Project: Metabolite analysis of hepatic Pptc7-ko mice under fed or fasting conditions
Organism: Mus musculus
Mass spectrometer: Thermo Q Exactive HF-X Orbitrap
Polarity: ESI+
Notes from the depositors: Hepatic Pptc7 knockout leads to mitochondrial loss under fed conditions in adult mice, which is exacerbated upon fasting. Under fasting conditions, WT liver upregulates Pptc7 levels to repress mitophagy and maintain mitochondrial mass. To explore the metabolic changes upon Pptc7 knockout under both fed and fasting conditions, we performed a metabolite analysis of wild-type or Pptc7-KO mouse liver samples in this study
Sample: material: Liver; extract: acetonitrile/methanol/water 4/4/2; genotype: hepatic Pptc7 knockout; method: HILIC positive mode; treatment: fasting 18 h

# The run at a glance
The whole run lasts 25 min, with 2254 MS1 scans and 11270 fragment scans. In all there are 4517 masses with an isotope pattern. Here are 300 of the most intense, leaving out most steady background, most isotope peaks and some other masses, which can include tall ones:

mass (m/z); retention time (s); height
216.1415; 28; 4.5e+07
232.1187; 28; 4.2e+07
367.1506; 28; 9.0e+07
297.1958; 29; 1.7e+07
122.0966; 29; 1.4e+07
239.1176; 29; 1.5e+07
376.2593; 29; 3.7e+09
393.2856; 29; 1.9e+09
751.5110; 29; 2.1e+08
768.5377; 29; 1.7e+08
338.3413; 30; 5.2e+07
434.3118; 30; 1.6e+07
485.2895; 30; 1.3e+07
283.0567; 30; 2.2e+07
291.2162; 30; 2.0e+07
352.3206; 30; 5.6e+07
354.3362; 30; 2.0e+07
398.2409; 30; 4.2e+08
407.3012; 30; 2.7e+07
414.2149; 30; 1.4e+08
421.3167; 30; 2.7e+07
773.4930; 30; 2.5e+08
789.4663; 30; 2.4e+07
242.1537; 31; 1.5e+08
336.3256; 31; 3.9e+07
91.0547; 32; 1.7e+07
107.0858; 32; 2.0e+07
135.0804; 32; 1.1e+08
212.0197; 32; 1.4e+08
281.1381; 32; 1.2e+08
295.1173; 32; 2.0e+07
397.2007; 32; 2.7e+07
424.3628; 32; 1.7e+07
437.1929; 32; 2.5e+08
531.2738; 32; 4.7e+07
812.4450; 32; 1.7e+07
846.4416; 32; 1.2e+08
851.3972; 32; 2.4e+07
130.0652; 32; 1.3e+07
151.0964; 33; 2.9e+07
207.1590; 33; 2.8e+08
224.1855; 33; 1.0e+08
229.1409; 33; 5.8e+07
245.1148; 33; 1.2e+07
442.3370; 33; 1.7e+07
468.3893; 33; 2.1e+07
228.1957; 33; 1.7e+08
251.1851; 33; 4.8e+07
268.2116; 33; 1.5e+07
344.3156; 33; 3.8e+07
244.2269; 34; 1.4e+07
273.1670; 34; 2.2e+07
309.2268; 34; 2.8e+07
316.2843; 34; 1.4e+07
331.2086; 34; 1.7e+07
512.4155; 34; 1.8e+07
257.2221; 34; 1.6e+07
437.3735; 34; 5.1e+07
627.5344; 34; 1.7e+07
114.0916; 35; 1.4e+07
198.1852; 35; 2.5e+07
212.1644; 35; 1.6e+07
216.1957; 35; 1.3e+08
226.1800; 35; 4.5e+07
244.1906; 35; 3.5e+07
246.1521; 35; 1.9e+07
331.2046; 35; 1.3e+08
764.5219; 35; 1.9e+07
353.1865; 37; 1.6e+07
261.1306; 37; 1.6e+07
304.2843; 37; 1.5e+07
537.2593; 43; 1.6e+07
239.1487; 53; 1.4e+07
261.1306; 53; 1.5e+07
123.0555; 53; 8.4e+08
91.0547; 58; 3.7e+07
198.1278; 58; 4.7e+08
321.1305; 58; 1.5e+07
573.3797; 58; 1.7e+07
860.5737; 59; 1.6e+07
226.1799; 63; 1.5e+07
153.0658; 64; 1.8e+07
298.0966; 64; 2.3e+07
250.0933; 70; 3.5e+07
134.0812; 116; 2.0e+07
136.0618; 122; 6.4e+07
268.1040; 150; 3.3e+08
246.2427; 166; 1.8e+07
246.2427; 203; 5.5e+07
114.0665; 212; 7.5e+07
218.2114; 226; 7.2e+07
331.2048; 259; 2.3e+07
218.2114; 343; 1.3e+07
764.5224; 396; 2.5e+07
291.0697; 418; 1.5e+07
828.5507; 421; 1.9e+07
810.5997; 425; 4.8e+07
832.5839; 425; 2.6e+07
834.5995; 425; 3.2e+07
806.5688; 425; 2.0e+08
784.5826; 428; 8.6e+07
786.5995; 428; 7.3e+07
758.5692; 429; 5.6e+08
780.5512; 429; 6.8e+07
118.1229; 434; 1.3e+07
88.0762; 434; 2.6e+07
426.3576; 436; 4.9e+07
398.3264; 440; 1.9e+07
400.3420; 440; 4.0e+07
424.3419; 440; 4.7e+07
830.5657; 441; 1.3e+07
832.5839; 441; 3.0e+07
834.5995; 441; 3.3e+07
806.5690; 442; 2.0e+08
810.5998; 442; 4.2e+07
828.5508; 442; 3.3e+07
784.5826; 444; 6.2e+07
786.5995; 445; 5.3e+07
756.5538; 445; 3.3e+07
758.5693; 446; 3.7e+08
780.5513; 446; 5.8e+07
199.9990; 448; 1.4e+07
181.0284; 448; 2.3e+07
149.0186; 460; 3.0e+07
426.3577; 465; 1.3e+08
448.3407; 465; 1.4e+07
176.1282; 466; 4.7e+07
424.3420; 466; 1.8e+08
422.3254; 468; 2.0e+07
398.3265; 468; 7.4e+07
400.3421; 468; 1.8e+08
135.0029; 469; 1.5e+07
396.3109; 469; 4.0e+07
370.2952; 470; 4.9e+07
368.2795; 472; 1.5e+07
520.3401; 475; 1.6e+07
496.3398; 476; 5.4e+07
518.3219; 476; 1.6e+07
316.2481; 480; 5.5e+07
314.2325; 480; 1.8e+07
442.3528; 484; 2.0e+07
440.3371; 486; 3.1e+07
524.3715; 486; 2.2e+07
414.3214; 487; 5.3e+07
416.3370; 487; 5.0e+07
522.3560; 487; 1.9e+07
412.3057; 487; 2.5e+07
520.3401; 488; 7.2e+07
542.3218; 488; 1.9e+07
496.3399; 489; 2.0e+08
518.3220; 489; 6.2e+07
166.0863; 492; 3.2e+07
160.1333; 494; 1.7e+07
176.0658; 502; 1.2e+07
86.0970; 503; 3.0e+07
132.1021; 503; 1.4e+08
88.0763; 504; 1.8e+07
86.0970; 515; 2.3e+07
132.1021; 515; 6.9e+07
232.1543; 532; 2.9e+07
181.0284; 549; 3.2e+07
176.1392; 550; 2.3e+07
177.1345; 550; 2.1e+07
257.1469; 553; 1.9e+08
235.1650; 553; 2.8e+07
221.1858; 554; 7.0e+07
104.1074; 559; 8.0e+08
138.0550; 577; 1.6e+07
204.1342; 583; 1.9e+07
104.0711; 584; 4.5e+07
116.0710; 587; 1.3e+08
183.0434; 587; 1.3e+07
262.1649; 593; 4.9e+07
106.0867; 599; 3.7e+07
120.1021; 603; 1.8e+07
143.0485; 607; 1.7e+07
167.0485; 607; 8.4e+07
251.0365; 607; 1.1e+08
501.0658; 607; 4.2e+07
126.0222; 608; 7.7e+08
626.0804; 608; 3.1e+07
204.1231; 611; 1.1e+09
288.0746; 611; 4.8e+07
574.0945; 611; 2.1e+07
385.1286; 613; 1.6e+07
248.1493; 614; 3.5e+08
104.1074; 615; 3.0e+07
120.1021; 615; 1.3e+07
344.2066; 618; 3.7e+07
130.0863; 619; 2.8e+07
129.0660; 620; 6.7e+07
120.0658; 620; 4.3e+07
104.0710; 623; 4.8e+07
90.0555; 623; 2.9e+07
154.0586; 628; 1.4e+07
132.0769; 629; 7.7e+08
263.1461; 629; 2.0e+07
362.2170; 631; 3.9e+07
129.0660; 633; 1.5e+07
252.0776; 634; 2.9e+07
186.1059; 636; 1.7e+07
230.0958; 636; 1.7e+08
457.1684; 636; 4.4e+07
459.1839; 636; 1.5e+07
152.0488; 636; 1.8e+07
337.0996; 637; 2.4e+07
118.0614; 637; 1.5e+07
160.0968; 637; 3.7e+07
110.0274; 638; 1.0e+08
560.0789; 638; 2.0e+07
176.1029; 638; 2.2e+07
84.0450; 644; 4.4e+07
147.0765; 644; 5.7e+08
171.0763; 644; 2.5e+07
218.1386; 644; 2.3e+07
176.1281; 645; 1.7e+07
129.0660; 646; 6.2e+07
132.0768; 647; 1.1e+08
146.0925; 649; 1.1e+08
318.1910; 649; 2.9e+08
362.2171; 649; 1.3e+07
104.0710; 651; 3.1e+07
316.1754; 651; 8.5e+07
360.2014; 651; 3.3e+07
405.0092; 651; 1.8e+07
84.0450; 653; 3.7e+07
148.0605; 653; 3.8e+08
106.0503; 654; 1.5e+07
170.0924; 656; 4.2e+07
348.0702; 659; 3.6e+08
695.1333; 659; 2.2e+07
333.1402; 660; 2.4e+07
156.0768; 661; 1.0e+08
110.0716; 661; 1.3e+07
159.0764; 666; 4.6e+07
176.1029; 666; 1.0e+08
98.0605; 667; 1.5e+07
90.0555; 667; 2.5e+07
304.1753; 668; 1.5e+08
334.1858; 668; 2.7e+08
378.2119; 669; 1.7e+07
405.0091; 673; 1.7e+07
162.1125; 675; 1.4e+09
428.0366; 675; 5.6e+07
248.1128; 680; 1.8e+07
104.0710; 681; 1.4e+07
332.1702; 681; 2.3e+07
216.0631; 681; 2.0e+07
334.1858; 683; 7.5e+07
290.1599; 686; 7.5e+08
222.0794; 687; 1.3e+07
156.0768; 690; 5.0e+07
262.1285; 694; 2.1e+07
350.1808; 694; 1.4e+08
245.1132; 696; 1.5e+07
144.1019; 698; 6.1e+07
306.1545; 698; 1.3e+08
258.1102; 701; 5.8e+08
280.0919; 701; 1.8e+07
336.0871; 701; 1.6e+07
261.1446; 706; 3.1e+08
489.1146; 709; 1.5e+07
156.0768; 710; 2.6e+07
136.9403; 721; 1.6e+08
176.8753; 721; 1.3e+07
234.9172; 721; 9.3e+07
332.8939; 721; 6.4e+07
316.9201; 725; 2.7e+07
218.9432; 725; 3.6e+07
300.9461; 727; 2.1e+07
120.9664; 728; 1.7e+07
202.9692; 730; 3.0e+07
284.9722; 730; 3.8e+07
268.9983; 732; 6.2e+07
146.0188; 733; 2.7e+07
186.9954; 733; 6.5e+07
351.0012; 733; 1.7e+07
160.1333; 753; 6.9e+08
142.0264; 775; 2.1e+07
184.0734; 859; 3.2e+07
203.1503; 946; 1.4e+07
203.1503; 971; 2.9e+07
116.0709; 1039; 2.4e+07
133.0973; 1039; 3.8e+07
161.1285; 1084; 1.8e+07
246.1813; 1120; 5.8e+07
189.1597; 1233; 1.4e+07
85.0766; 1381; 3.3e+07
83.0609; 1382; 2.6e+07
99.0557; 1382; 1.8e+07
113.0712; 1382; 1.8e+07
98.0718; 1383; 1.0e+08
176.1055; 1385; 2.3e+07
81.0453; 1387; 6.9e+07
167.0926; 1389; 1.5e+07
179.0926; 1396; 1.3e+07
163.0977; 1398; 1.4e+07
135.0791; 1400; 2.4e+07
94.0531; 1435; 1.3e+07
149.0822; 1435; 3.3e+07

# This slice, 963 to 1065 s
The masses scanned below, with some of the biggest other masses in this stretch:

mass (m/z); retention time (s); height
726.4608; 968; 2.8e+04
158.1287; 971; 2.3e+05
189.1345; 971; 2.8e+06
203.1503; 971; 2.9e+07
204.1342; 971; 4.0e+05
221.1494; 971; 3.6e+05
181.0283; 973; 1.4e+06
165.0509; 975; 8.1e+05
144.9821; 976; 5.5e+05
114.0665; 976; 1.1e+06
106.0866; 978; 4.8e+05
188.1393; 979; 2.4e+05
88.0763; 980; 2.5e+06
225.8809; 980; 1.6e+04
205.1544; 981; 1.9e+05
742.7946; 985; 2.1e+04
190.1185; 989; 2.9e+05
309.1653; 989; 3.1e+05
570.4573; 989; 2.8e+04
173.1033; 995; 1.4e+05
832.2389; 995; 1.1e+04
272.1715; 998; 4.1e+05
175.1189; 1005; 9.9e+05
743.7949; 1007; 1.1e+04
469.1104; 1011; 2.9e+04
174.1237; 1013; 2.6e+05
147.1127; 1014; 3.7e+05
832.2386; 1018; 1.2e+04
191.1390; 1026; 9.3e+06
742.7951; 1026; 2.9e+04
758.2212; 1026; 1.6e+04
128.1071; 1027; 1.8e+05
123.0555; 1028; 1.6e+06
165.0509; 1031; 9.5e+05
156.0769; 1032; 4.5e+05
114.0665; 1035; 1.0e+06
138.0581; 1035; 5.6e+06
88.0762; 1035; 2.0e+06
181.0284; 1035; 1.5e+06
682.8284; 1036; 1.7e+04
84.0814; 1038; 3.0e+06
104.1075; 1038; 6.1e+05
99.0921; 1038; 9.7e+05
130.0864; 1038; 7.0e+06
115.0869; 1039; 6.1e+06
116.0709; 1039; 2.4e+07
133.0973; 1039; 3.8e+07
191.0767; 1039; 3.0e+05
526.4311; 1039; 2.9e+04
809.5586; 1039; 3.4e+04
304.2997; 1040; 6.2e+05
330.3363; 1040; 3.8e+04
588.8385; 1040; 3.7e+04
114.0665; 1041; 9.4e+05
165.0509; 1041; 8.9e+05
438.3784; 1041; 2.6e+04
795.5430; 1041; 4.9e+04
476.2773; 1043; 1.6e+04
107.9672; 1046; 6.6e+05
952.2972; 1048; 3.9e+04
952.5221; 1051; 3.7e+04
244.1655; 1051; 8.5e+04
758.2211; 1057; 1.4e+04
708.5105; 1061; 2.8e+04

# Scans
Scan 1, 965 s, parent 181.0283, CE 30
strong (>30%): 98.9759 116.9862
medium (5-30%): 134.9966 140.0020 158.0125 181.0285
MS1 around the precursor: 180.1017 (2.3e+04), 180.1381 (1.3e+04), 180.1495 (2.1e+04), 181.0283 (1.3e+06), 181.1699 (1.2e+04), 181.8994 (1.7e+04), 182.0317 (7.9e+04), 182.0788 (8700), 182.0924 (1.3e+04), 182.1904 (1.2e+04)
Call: Probably not a sample metabolite as such: calcium adduct ion, CaC6H9N2O2+. Estimated probability 0.89.

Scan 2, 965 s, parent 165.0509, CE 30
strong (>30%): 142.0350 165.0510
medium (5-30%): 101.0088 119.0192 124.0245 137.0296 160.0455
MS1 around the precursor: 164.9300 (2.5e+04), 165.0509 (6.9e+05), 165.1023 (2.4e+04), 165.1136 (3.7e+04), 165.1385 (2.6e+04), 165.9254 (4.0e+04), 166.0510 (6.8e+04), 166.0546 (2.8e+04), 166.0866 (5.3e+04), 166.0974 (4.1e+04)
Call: Probably not a sample metabolite as such: magnesium adduct ion, MgC6H9N2O2+. Estimated probability 0.94.

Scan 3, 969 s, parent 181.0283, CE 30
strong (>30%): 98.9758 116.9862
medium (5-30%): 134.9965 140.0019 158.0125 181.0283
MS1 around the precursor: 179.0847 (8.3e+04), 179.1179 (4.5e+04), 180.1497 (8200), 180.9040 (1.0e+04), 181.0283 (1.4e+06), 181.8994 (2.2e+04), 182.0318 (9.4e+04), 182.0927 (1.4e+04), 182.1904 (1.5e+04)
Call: Probably not a sample metabolite as such: calcium adduct ion, CaC6H9N2O2+. Estimated probability 0.89.

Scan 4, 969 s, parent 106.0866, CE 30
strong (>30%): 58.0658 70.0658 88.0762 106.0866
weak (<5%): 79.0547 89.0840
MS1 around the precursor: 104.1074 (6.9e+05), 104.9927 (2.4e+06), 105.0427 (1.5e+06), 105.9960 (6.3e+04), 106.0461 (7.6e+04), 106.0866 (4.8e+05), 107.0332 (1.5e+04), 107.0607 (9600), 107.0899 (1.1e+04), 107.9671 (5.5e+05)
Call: [M+H]+ of C4H11NO2; best candidate, uncertain: Diethanolamine, OCCNCCO. Estimated probability 0.62.
Chance of each structure for C4H11NO2 [M+H]+: 0.62 Diethanolamine, OCCNCCO | 0.38 none of these
Peaks: m/z 58.0658 C3H8N+ | m/z 70.0658 C4H8N+ | m/z 88.0762 C4H10NO+ | m/z 106.0866 precursor

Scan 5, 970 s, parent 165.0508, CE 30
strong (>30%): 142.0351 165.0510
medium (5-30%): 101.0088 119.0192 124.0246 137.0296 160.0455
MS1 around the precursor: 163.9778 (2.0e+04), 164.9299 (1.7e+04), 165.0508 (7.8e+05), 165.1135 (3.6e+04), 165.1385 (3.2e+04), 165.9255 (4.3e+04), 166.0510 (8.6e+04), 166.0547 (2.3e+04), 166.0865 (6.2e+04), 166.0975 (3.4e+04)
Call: Probably not a sample metabolite as such: magnesium adduct ion, MgC6H9N2O2+. Estimated probability 0.94.

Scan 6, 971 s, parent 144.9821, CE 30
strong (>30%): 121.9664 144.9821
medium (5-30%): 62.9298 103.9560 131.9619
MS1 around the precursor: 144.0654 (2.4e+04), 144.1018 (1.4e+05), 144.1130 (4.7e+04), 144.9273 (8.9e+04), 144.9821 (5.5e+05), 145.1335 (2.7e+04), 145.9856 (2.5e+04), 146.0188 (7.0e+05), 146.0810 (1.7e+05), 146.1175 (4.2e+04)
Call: Reads as inorganic or metal-containing ion. Estimated probability 0.80.

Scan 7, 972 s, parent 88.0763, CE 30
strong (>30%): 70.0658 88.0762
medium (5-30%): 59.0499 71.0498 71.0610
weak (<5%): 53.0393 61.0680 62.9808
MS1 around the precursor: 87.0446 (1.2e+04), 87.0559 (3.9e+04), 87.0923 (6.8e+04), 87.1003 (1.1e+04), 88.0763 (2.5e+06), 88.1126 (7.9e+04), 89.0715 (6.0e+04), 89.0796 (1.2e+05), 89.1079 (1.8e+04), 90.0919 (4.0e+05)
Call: C4H10NO+; most likely C4H9NO as [M+H]+. No structure assigned. Estimated probability 0.85.
Chance of each structure for C4H9NO [M+H]+: 0.12 3-aminobut-3-en-2-ol, C=C(N)C(C)O | 0.04 1-aminobut-3-en-1-ol, C=CCC(N)O | 0.04 2-methylazetidin-2-ol, CC1(O)CCN1 | 0.80 none of these
Peaks: m/z 53.0393 C4H5+ | m/z 59.0499 C3H7O+ | m/z 70.0658 C4H8N+ | m/z 71.0498 C4H7O+ | m/z 88.0762 precursor

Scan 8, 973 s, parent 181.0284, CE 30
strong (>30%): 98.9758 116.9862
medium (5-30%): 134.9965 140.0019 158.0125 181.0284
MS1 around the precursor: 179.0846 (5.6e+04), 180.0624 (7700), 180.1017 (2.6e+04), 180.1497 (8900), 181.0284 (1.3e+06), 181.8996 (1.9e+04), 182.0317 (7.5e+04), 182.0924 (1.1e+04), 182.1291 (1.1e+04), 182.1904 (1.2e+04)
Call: Probably not a sample metabolite as such: calcium adduct ion, CaC6H9N2O2+. Estimated probability 0.89.

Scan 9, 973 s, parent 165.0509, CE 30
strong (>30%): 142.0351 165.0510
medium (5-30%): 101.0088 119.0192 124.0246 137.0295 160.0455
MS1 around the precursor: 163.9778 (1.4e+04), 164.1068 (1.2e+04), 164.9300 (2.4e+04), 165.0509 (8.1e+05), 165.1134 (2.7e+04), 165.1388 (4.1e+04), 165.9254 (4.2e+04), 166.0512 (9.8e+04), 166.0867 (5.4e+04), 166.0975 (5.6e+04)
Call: Probably not a sample metabolite as such: magnesium adduct ion, MgC6H9N2O2+. Estimated probability 0.94.

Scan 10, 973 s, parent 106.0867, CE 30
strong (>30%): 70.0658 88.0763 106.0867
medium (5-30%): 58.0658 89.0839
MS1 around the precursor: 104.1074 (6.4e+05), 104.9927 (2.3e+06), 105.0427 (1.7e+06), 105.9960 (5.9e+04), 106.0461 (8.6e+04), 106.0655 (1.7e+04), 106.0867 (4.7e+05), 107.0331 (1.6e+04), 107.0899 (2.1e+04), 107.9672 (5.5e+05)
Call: Likely Diethanolamine, OCCNCCO (C4H11NO2, [M+H]+). Estimated probability 0.71. Likely class: Organonitrogen compounds.
Chance of each structure for C4H11NO2 [M+H]+: 0.71 Diethanolamine, OCCNCCO | 0.29 none of these
Peaks: m/z 58.0658 C3H8N+ | m/z 70.0658 C4H8N+ | m/z 88.0763 C4H10NO+ | m/z 106.0867 precursor

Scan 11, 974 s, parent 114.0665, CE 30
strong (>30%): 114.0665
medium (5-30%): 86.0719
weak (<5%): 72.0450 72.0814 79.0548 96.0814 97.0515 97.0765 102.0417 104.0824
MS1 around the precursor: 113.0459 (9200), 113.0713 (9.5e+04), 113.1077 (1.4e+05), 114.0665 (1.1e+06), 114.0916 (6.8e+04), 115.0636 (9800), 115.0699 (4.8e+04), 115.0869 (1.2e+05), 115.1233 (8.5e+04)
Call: Tentatively Creatinine, CN1CC(=O)NC1=N or a related isomer (C4H7N3O, [M+H]+). Estimated probability 0.53. Likely class: Carboxylic acids and derivatives.
Chance of each structure: 0.38 Creatinine, CN1CC(=O)NC1=N as [M+H]+ | 0.07 Creatine, CN(CC(=O)O)C(=N)N as [M+H-H2O]+ | 0.55 none of these
Peaks: m/z 72.0450 C3H6NO+ | m/z 86.0719 C3H8N3+ | m/z 114.0665 precursor

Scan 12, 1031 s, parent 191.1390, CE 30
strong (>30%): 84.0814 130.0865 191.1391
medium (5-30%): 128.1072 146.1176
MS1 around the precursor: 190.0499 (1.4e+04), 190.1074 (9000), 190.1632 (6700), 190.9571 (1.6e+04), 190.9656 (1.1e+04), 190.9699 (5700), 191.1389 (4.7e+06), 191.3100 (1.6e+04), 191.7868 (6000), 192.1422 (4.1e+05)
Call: Likely 2-amino-6-(2-hydroxyethylamino)hexanoic acid, NC(CCCCNCCO)C(=O)O (C8H18N2O3, [M+H]+). Estimated probability 0.74.
Chance of each structure for C8H18N2O3 [M+H]+: 0.74 2-amino-6-(2-hydroxyethylamino)hexanoic acid, NC(CCCCNCCO)C(=O)O | 0.26 none of these
Peaks: m/z 84.0814 C5H10N+ | m/z 128.1072 C7H14NO+ | m/z 130.0865 C6H12NO2+ | m/z 146.1176 C7H16NO2+ | m/z 191.1391 precursor

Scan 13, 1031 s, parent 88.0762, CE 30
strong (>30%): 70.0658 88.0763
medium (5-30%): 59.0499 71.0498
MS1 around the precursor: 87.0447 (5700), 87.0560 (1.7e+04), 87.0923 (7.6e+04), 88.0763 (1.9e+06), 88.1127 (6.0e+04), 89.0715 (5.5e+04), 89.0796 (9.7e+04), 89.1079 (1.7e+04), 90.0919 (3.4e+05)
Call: C4H10NO+; most likely C4H9NO as [M+H]+. No structure assigned. Estimated probability 0.87.
Chance of each structure for C4H9NO [M+H]+: 0.12 3-aminobut-3-en-2-ol, C=C(N)C(C)O | 0.04 1-aminobut-3-en-1-ol, C=CCC(N)O | 0.04 2-methylazetidin-2-ol, CC1(O)CCN1 | 0.80 none of these
Peaks: m/z 59.0499 C3H7O+ | m/z 70.0658 C4H8N+ | m/z 71.0498 C4H7O+ | m/z 88.0763 precursor

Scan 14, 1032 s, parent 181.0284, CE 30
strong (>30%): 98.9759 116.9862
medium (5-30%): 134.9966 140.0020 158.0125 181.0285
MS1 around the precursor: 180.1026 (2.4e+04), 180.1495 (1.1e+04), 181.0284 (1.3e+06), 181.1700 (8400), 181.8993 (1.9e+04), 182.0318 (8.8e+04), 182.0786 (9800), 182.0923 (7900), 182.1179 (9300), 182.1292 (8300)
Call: Probably not a sample metabolite as such: calcium adduct ion, CaC6H9N2O2+. Estimated probability 0.89.

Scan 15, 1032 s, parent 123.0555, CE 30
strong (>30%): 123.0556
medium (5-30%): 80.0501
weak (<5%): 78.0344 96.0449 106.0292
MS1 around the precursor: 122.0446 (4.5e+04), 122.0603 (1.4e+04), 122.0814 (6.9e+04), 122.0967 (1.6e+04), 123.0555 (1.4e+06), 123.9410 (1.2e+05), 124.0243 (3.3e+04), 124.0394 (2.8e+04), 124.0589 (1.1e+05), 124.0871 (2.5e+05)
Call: [M+H]+ of C6H6N2O; best candidate, uncertain: Nicotinamide, NC(=O)c1cccnc1. Estimated probability 0.65. Likely class: Pyridines and derivatives.
Chance of each structure for C6H6N2O [M+H]+: 0.65 Nicotinamide, NC(=O)c1cccnc1 | 0.35 none of these
Peaks: m/z 78.0344 C5H4N+ | m/z 80.0501 C5H6N+ | m/z 96.0449 C5H6NO+ | m/z 106.0292 C6H4NO+ | m/z 123.0556 precursor

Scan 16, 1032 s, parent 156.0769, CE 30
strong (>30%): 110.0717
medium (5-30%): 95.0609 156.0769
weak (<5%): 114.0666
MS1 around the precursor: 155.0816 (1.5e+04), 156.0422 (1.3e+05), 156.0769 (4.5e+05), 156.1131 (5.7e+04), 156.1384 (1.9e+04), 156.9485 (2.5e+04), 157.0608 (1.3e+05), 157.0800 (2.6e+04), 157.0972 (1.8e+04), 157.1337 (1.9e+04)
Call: Likely histidine, NC(Cc1c[nH]cn1)C(=O)O (C6H9N3O2, [M+H]+). Estimated probability 0.90. Likely class: Carboxylic acids and derivatives.
Chance of each structure for C6H9N3O2 [M+H]+: 0.90 histidine, NC(Cc1c[nH]cn1)C(=O)O | 0.10 none of these
Peaks: m/z 95.0609 C5H7N2+ | m/z 110.0717 C5H8N3+ histidine immonium | m/z 114.0666 C4H8N3O+ | m/z 156.0769 precursor

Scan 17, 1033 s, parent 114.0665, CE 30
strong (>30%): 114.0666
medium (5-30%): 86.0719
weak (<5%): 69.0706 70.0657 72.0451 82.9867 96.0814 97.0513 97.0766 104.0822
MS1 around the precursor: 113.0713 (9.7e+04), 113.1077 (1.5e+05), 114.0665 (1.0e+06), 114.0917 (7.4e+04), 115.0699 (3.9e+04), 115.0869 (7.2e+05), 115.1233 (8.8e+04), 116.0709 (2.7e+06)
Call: Tentatively Creatinine, CN1CC(=O)NC1=N or a related isomer (C4H7N3O, [M+H]+). Estimated probability 0.53. Likely class: Carboxylic acids and derivatives.
Chance of each structure: 0.38 Creatinine, CN1CC(=O)NC1=N as [M+H]+ | 0.07 Creatine, CN(CC(=O)O)C(=N)N as [M+H-H2O]+ | 0.55 none of these
Peaks: m/z 72.0451 C3H6NO+ | m/z 86.0719 C3H8N3+ | m/z 114.0666 precursor

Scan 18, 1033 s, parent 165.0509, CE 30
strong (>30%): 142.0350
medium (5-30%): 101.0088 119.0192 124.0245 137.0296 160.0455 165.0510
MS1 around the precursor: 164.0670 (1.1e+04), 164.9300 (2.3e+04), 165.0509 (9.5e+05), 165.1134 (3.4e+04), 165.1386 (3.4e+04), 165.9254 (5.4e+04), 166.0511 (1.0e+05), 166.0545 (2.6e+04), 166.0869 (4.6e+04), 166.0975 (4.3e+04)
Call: Probably not a sample metabolite as such: magnesium adduct ion, MgC6H9N2O2+. Estimated probability 0.94.

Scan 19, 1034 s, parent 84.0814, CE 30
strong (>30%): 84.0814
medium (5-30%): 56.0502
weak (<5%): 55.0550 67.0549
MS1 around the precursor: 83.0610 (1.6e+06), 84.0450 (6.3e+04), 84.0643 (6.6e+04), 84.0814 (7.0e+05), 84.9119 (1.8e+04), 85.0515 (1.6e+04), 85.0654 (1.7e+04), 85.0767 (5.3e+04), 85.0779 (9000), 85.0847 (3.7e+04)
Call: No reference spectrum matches. Formula: undetermined. Precursor loses NH3 to 67.0549, C2H4 to 56.0502.

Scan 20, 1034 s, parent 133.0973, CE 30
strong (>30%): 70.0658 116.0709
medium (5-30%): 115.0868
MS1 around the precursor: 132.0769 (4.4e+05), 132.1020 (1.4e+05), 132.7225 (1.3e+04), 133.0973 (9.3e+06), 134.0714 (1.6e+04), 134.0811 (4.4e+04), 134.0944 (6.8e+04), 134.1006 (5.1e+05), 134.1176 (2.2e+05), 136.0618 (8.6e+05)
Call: Likely Ornithine, NCCCC(N)C(=O)O (C5H12N2O2, [M+H]+). Estimated probability 0.83.
Chance of each structure for C5H12N2O2 [M+H]+: 0.83 Ornithine, NCCCC(N)C(=O)O | 0.17 none of these
Peaks: m/z 70.0658 C4H8N+ | m/z 115.0868 C5H11N2O+ | m/z 116.0709 C5H10NO2+

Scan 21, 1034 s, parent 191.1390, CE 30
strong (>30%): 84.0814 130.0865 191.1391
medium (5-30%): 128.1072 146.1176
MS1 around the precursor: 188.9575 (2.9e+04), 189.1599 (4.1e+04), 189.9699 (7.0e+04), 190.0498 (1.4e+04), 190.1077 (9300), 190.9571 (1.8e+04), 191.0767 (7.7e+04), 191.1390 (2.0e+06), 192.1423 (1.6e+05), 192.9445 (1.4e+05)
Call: Likely 2-amino-6-(2-hydroxyethylamino)hexanoic acid, NC(CCCCNCCO)C(=O)O (C8H18N2O3, [M+H]+). Estimated probability 0.74.
Chance of each structure for C8H18N2O3 [M+H]+: 0.74 2-amino-6-(2-hydroxyethylamino)hexanoic acid, NC(CCCCNCCO)C(=O)O | 0.26 none of these
Peaks: m/z 84.0814 C5H10N+ | m/z 128.1072 C7H14NO+ | m/z 130.0865 C6H12NO2+ | m/z 146.1176 C7H16NO2+ | m/z 191.1391 precursor

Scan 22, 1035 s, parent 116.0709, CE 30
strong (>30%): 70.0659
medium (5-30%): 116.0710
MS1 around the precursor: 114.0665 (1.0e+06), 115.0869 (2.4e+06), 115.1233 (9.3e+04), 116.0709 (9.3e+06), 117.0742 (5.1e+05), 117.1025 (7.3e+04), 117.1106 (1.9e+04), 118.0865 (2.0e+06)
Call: Elutes with scan 20, and together they fit one molecule, C5H12N2O2, as [M+H]+ there and [M+H-NH3]+ here. From this scan alone: Proline, O=C(O)C1CCCN1; C5H9NO2, [M+H]+. No standard was run. Estimated probability 0.92. Likely class: Carboxylic acids and derivatives.
Chance of each structure for C5H9NO2 [M+H]+: 0.92 Proline, O=C(O)C1CCCN1 | 0.08 none of these
Peaks: m/z 70.0659 C4H8N+ pyrrolinium (proline/pyrrolidine immonium) | m/z 116.0710 precursor

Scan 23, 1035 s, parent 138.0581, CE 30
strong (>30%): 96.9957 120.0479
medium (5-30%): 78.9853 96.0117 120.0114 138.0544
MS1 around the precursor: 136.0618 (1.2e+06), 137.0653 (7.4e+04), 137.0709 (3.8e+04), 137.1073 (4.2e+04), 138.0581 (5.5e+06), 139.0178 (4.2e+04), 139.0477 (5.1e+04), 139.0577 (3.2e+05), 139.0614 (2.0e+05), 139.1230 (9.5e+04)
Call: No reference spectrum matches. Formula: undetermined. Precursor loses H2O to 120.0479, C3H9N to 78.9853.

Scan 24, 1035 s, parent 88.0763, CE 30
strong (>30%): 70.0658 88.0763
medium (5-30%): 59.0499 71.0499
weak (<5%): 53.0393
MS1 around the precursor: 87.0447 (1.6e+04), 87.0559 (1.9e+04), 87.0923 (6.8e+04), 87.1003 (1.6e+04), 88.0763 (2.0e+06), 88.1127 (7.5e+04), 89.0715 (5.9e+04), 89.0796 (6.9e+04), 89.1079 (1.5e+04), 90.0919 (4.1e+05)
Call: C4H10NO+; most likely C4H9NO as [M+H]+. No structure assigned. Estimated probability 0.87.
Chance of each structure for C4H9NO [M+H]+: 0.12 3-aminobut-3-en-2-ol, C=C(N)C(C)O | 0.04 1-aminobut-3-en-1-ol, C=CCC(N)O | 0.04 2-methylazetidin-2-ol, CC1(O)CCN1 | 0.80 none of these
Peaks: m/z 53.0393 C4H5+ | m/z 59.0499 C3H7O+ | m/z 70.0658 C4H8N+ | m/z 71.0499 C4H7O+ | m/z 88.0763 precursor

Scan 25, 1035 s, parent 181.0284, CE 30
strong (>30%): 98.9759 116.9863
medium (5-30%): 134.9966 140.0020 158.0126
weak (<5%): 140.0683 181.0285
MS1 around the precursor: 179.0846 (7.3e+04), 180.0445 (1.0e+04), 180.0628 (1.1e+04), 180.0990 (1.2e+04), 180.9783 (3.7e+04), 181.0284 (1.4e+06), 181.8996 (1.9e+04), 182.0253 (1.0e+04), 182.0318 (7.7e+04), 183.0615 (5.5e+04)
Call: Probably not a sample metabolite as such: calcium adduct ion, CaC6H9N2O2+. Estimated probability 0.89.

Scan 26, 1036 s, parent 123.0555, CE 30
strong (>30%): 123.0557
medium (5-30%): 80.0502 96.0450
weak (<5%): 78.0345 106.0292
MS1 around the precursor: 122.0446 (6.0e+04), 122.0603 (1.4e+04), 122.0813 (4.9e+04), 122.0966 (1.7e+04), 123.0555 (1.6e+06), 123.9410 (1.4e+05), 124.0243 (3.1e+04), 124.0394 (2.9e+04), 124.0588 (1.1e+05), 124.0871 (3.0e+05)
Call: [M+H]+ of C6H6N2O; best candidate, uncertain: Nicotinamide, NC(=O)c1cccnc1. Estimated probability 0.65.
Chance of each structure for C6H6N2O [M+H]+: 0.65 Nicotinamide, NC(=O)c1cccnc1 | 0.35 none of these
Peaks: m/z 78.0345 C5H4N+ | m/z 80.0502 C5H6N+ | m/z 96.0450 C5H6NO+ | m/z 106.0292 C6H4NO+ | m/z 123.0557 precursor

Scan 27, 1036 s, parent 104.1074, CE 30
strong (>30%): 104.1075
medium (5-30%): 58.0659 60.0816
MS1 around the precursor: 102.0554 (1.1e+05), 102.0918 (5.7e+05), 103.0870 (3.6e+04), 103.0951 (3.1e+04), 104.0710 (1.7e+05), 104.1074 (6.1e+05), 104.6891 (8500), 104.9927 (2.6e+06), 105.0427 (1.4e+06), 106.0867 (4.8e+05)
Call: Best ion formula, uncertain: C5H14NO+. Estimated probability 0.56.
Peaks: m/z 58.0659 C3H8N+ | m/z 60.0816 C3H10N+ | m/z 104.1075 precursor

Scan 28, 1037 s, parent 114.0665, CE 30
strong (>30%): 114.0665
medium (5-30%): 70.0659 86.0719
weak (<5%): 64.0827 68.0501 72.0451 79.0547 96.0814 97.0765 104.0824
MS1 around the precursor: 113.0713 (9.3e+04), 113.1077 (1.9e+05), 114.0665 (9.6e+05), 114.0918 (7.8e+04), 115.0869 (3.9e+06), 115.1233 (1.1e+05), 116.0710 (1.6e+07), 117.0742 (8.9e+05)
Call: Tentatively Creatinine, CN1CC(=O)NC1=N or a related isomer (C4H7N3O, [M+H]+). Estimated probability 0.53. Likely class: Carboxylic acids and derivatives.
Chance of each structure: 0.37 Creatinine, CN1CC(=O)NC1=N as [M+H]+ | 0.07 Creatine, CN(CC(=O)O)C(=N)N as [M+H-H2O]+ | 0.56 none of these
Peaks: m/z 72.0451 C3H6NO+ | m/z 86.0719 C3H8N3+ | m/z 114.0665 precursor

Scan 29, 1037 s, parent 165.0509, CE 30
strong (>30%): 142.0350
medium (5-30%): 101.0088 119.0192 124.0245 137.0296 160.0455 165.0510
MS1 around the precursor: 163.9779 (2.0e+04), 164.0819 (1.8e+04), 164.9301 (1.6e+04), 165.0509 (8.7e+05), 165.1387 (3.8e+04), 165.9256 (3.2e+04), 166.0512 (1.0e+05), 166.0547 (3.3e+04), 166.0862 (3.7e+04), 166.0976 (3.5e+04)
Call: Probably not a sample metabolite as such: magnesium adduct ion, MgC6H9N2O2+. Estimated probability 0.94.

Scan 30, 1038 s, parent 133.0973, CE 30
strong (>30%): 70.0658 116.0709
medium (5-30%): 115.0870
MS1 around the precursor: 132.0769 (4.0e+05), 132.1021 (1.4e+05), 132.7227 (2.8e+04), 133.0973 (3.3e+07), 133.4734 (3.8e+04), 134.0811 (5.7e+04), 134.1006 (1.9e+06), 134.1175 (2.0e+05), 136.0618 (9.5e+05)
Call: Likely Ornithine, NCCCC(N)C(=O)O (C5H12N2O2, [M+H]+). Estimated probability 0.83. Likely class: Carboxylic acids and derivatives.
Chance of each structure for C5H12N2O2 [M+H]+: 0.83 Ornithine, NCCCC(N)C(=O)O | 0.17 none of these
Peaks: m/z 70.0658 C4H8N+ | m/z 115.0870 C5H11N2O+ | m/z 116.0709 C5H10NO2+

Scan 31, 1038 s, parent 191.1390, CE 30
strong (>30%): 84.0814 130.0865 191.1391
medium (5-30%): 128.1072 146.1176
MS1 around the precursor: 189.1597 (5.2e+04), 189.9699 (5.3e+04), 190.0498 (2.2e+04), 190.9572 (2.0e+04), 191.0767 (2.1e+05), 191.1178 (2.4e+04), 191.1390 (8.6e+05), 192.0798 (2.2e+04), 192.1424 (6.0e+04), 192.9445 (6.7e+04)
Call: Likely 2-amino-6-(2-hydroxyethylamino)hexanoic acid, NC(CCCCNCCO)C(=O)O (C8H18N2O3, [M+H]+). Estimated probability 0.74.
Chance of each structure for C8H18N2O3 [M+H]+: 0.74 2-amino-6-(2-hydroxyethylamino)hexanoic acid, NC(CCCCNCCO)C(=O)O | 0.26 none of these
Peaks: m/z 84.0814 C5H10N+ | m/z 128.1072 C7H14NO+ | m/z 130.0865 C6H12NO2+ | m/z 146.1176 C7H16NO2+ | m/z 191.1391 precursor

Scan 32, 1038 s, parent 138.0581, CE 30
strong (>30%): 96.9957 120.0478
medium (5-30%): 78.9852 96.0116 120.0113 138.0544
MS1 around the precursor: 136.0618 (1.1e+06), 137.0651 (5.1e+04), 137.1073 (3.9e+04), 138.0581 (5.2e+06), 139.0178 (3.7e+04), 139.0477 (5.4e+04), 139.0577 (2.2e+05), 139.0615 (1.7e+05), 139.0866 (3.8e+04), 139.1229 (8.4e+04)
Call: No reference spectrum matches. Formula: undetermined. Precursor loses H2O to 120.0478, C3H9N to 78.9852.

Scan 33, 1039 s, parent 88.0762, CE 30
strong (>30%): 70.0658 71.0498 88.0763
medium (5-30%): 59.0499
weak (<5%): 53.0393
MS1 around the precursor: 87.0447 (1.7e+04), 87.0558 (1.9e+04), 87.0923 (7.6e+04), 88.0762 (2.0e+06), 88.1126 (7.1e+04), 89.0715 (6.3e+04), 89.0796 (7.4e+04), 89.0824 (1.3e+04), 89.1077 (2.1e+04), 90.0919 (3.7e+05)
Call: C4H10NO+; most likely C4H9NO as [M+H]+. No structure assigned. Estimated probability 0.86.
Chance of each structure for C4H9NO [M+H]+: 0.12 3-aminobut-3-en-2-ol, C=C(N)C(C)O | 0.04 1-aminobut-3-en-1-ol, C=CCC(N)O | 0.04 2-methylazetidin-2-ol, CC1(O)CCN1 | 0.80 none of these
Peaks: m/z 53.0393 C4H5+ | m/z 59.0499 C3H7O+ | m/z 70.0658 C4H8N+ | m/z 71.0498 C4H7O+ | m/z 88.0763 precursor

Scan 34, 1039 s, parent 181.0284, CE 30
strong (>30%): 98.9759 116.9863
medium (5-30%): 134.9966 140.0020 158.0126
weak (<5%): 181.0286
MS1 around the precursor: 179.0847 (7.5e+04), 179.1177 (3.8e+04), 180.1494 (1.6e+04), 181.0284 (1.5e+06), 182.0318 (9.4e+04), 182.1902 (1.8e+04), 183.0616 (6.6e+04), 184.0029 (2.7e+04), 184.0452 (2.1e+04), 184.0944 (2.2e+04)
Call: Probably not a sample metabolite as such: calcium adduct ion, CaC6H9N2O2+. Estimated probability 0.89.

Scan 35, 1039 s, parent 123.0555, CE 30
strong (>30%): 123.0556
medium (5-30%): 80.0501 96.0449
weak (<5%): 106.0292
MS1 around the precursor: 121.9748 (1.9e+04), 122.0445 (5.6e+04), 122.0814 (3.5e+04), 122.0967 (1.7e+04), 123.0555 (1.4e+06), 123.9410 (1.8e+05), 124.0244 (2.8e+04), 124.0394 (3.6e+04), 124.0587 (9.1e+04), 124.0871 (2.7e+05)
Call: [M+H]+ of C6H6N2O; best candidate, uncertain: Nicotinamide, NC(=O)c1cccnc1. Estimated probability 0.64.
Chance of each structure for C6H6N2O [M+H]+: 0.64 Nicotinamide, NC(=O)c1cccnc1 | 0.36 none of these
Peaks: m/z 80.0501 C5H6N+ | m/z 96.0449 C5H6NO+ | m/z 106.0292 C6H4NO+ | m/z 123.0556 precursor

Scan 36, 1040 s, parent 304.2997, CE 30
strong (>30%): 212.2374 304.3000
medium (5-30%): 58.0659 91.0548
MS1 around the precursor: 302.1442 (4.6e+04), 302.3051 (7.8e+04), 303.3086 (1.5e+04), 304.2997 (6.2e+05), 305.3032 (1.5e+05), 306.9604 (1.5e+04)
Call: Tentatively Benzododecinium, CCCCCCCCCCCC[N+](C)(C)Cc1ccccc1 or a related isomer (C21H38N, [M]+). Estimated probability 0.53. Likely class: Benzene and substituted derivatives.
Peaks: m/z 58.0659 C3H8N+ | m/z 91.0548 C7H7+ | m/z 212.2374 C14H30N+ | m/z 304.3000 precursor

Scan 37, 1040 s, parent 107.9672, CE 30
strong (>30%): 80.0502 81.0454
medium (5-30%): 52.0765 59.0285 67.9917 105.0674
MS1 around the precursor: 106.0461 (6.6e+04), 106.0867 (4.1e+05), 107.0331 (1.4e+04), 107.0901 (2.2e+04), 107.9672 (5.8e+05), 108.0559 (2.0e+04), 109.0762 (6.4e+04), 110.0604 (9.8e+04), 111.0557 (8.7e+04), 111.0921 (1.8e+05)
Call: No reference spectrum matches. Formula: undetermined.

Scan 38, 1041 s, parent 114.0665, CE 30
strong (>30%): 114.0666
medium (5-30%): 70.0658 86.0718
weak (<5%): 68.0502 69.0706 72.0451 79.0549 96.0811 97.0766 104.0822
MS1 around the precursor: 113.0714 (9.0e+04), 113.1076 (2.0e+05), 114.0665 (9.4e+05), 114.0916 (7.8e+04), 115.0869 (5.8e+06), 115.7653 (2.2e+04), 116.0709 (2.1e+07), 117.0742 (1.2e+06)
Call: Tentatively Creatinine, CN1CC(=O)NC1=N or a related isomer (C4H7N3O, [M+H]+). Estimated probability 0.53. Likely class: Carboxylic acids and derivatives.
Chance of each structure: 0.37 Creatinine, CN1CC(=O)NC1=N as [M+H]+ | 0.07 Creatine, CN(CC(=O)O)C(=N)N as [M+H-H2O]+ | 0.56 none of these
Peaks: m/z 72.0451 C3H6NO+ | m/z 86.0718 C3H8N3+ | m/z 114.0666 precursor

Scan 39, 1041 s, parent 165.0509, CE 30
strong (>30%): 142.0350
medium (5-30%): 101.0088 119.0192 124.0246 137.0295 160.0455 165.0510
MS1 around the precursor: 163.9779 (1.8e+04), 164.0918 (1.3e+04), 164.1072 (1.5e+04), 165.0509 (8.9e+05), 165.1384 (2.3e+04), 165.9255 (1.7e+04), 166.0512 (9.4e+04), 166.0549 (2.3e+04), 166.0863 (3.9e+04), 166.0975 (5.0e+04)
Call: Probably not a sample metabolite as such: magnesium adduct ion, MgC6H9N2O2+. Estimated probability 0.94.

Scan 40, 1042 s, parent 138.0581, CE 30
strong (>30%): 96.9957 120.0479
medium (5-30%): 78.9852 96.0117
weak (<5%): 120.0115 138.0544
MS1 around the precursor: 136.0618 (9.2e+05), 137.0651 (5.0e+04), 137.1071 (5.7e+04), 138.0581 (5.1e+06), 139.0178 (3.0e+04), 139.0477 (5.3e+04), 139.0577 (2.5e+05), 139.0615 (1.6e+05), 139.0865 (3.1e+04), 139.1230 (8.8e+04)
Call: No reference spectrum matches. Formula: undetermined. Precursor loses H2O to 120.0479, C3H9N to 78.9852.

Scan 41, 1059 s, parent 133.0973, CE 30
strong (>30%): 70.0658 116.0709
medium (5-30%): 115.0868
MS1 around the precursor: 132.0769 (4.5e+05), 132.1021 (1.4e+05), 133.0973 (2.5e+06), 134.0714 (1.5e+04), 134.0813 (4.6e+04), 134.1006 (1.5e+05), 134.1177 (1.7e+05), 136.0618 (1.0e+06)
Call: Likely Ornithine, NCCCC(N)C(=O)O (C5H12N2O2, [M+H]+). Estimated probability 0.83. Likely class: Carboxylic acids and derivatives.
Chance of each structure for C5H12N2O2 [M+H]+: 0.83 Ornithine, NCCCC(N)C(=O)O | 0.17 none of these
Peaks: m/z 70.0658 C4H8N+ | m/z 115.0868 C5H11N2O+ | m/z 116.0709 C5H10NO2+

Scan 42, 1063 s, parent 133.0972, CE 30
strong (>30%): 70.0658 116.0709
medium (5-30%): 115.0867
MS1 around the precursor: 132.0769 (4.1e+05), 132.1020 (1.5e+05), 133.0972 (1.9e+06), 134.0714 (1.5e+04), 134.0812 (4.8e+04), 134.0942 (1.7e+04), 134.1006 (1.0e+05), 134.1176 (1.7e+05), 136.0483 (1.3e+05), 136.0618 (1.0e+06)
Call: Likely Ornithine, NCCCC(N)C(=O)O (C5H12N2O2, [M+H]+). Estimated probability 0.83. Likely class: Carboxylic acids and derivatives.
Chance of each structure for C5H12N2O2 [M+H]+: 0.83 Ornithine, NCCCC(N)C(=O)O | 0.17 none of these
Peaks: m/z 70.0658 C4H8N+ | m/z 115.0867 C5H11N2O+ | m/z 116.0709 C5H10NO2+

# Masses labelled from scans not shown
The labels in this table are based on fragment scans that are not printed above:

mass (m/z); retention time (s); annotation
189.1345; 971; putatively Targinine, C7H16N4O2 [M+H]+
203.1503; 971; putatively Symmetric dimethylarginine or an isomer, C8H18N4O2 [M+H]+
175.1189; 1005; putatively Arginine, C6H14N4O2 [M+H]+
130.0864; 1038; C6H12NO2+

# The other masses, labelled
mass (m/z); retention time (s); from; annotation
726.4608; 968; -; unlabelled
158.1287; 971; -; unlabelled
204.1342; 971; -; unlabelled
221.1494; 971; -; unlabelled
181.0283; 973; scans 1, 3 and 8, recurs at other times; probably a calcium adduct ion (perhaps background, or a peak's tail)
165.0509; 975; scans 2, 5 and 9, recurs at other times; probably a magnesium adduct ion (perhaps background, or a peak's tail)
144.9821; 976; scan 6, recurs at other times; probably an inorganic or metal-containing ion (perhaps background, or a peak's tail)
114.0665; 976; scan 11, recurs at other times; tentatively Creatinine or an isomer, C4H7N3O [M+H]+ (perhaps background, or a peak's tail)
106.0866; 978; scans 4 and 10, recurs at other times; likely Diethanolamine, C4H11NO2 [M+H]+, usually a lab contaminant (perhaps background, or a peak's tail)
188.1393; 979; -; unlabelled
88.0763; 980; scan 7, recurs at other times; probably C4H9NO [M+H]+ (perhaps background, or a peak's tail)
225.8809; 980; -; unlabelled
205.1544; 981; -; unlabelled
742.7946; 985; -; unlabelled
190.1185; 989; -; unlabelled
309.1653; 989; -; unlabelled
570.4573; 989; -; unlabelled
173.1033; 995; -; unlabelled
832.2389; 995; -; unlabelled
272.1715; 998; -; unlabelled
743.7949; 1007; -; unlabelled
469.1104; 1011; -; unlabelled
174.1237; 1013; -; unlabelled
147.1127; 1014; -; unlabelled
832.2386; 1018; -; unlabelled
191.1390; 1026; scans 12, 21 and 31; likely 2-amino-6-(2-hydroxyethylamino)hexanoic acid, C8H18N2O3 [M+H]+
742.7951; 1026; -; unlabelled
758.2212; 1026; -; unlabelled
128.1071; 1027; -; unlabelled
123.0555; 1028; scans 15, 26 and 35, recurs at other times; tentatively Nicotinamide, C6H6N2O [M+H]+ (perhaps background, or a peak's tail)
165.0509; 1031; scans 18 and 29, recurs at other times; probably a magnesium adduct ion (perhaps background, or a peak's tail)
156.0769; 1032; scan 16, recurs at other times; likely histidine, C6H9N3O2 [M+H]+ (perhaps background, or a peak's tail)
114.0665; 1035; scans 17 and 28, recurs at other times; tentatively Creatinine or an isomer, C4H7N3O [M+H]+ (perhaps background, or a peak's tail)
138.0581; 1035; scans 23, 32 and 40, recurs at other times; unlabelled (perhaps background, or a peak's tail)
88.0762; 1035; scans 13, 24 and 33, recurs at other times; probably C4H9NO [M+H]+ (perhaps background, or a peak's tail)
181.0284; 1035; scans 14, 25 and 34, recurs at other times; probably a calcium adduct ion (perhaps background, or a peak's tail)
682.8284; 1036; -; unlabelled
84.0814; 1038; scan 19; unlabelled
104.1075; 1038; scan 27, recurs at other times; tentatively C5H14NO+ (perhaps background, or a peak's tail)
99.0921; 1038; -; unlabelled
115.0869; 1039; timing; probably [M+H-H2O]+ of the molecule that gives 133.0973 (likely Ornithine)
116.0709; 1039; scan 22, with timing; Proline, C5H9NO2 [M+H]+, though it may just be [M+H-NH3]+ of the molecule that gives 133.0973 (likely Ornithine)
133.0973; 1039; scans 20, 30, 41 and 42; likely Ornithine, C5H12N2O2 [M+H]+
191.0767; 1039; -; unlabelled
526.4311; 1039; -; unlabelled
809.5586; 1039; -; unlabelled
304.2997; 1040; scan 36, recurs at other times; tentatively Benzododecinium or an isomer, C21H38N [M]+, usually a lab contaminant (perhaps background, or a peak's tail)
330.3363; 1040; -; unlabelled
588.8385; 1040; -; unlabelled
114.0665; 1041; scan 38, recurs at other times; tentatively Creatinine or an isomer, C4H7N3O [M+H]+ (perhaps background, or a peak's tail)
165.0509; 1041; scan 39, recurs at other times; probably a magnesium adduct ion (perhaps background, or a peak's tail)
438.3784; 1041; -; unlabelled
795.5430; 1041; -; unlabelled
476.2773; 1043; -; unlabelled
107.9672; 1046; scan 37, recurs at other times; unlabelled (perhaps background, or a peak's tail)
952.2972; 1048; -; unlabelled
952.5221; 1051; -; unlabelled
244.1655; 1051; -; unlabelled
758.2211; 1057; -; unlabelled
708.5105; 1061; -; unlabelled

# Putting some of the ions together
- At 1039 s, 2 masses probably come from one molecule, likely Ornithine (C5H12N2O2): 133.0973 [M+H]+ and 115.0869 [M+H-H2O]+.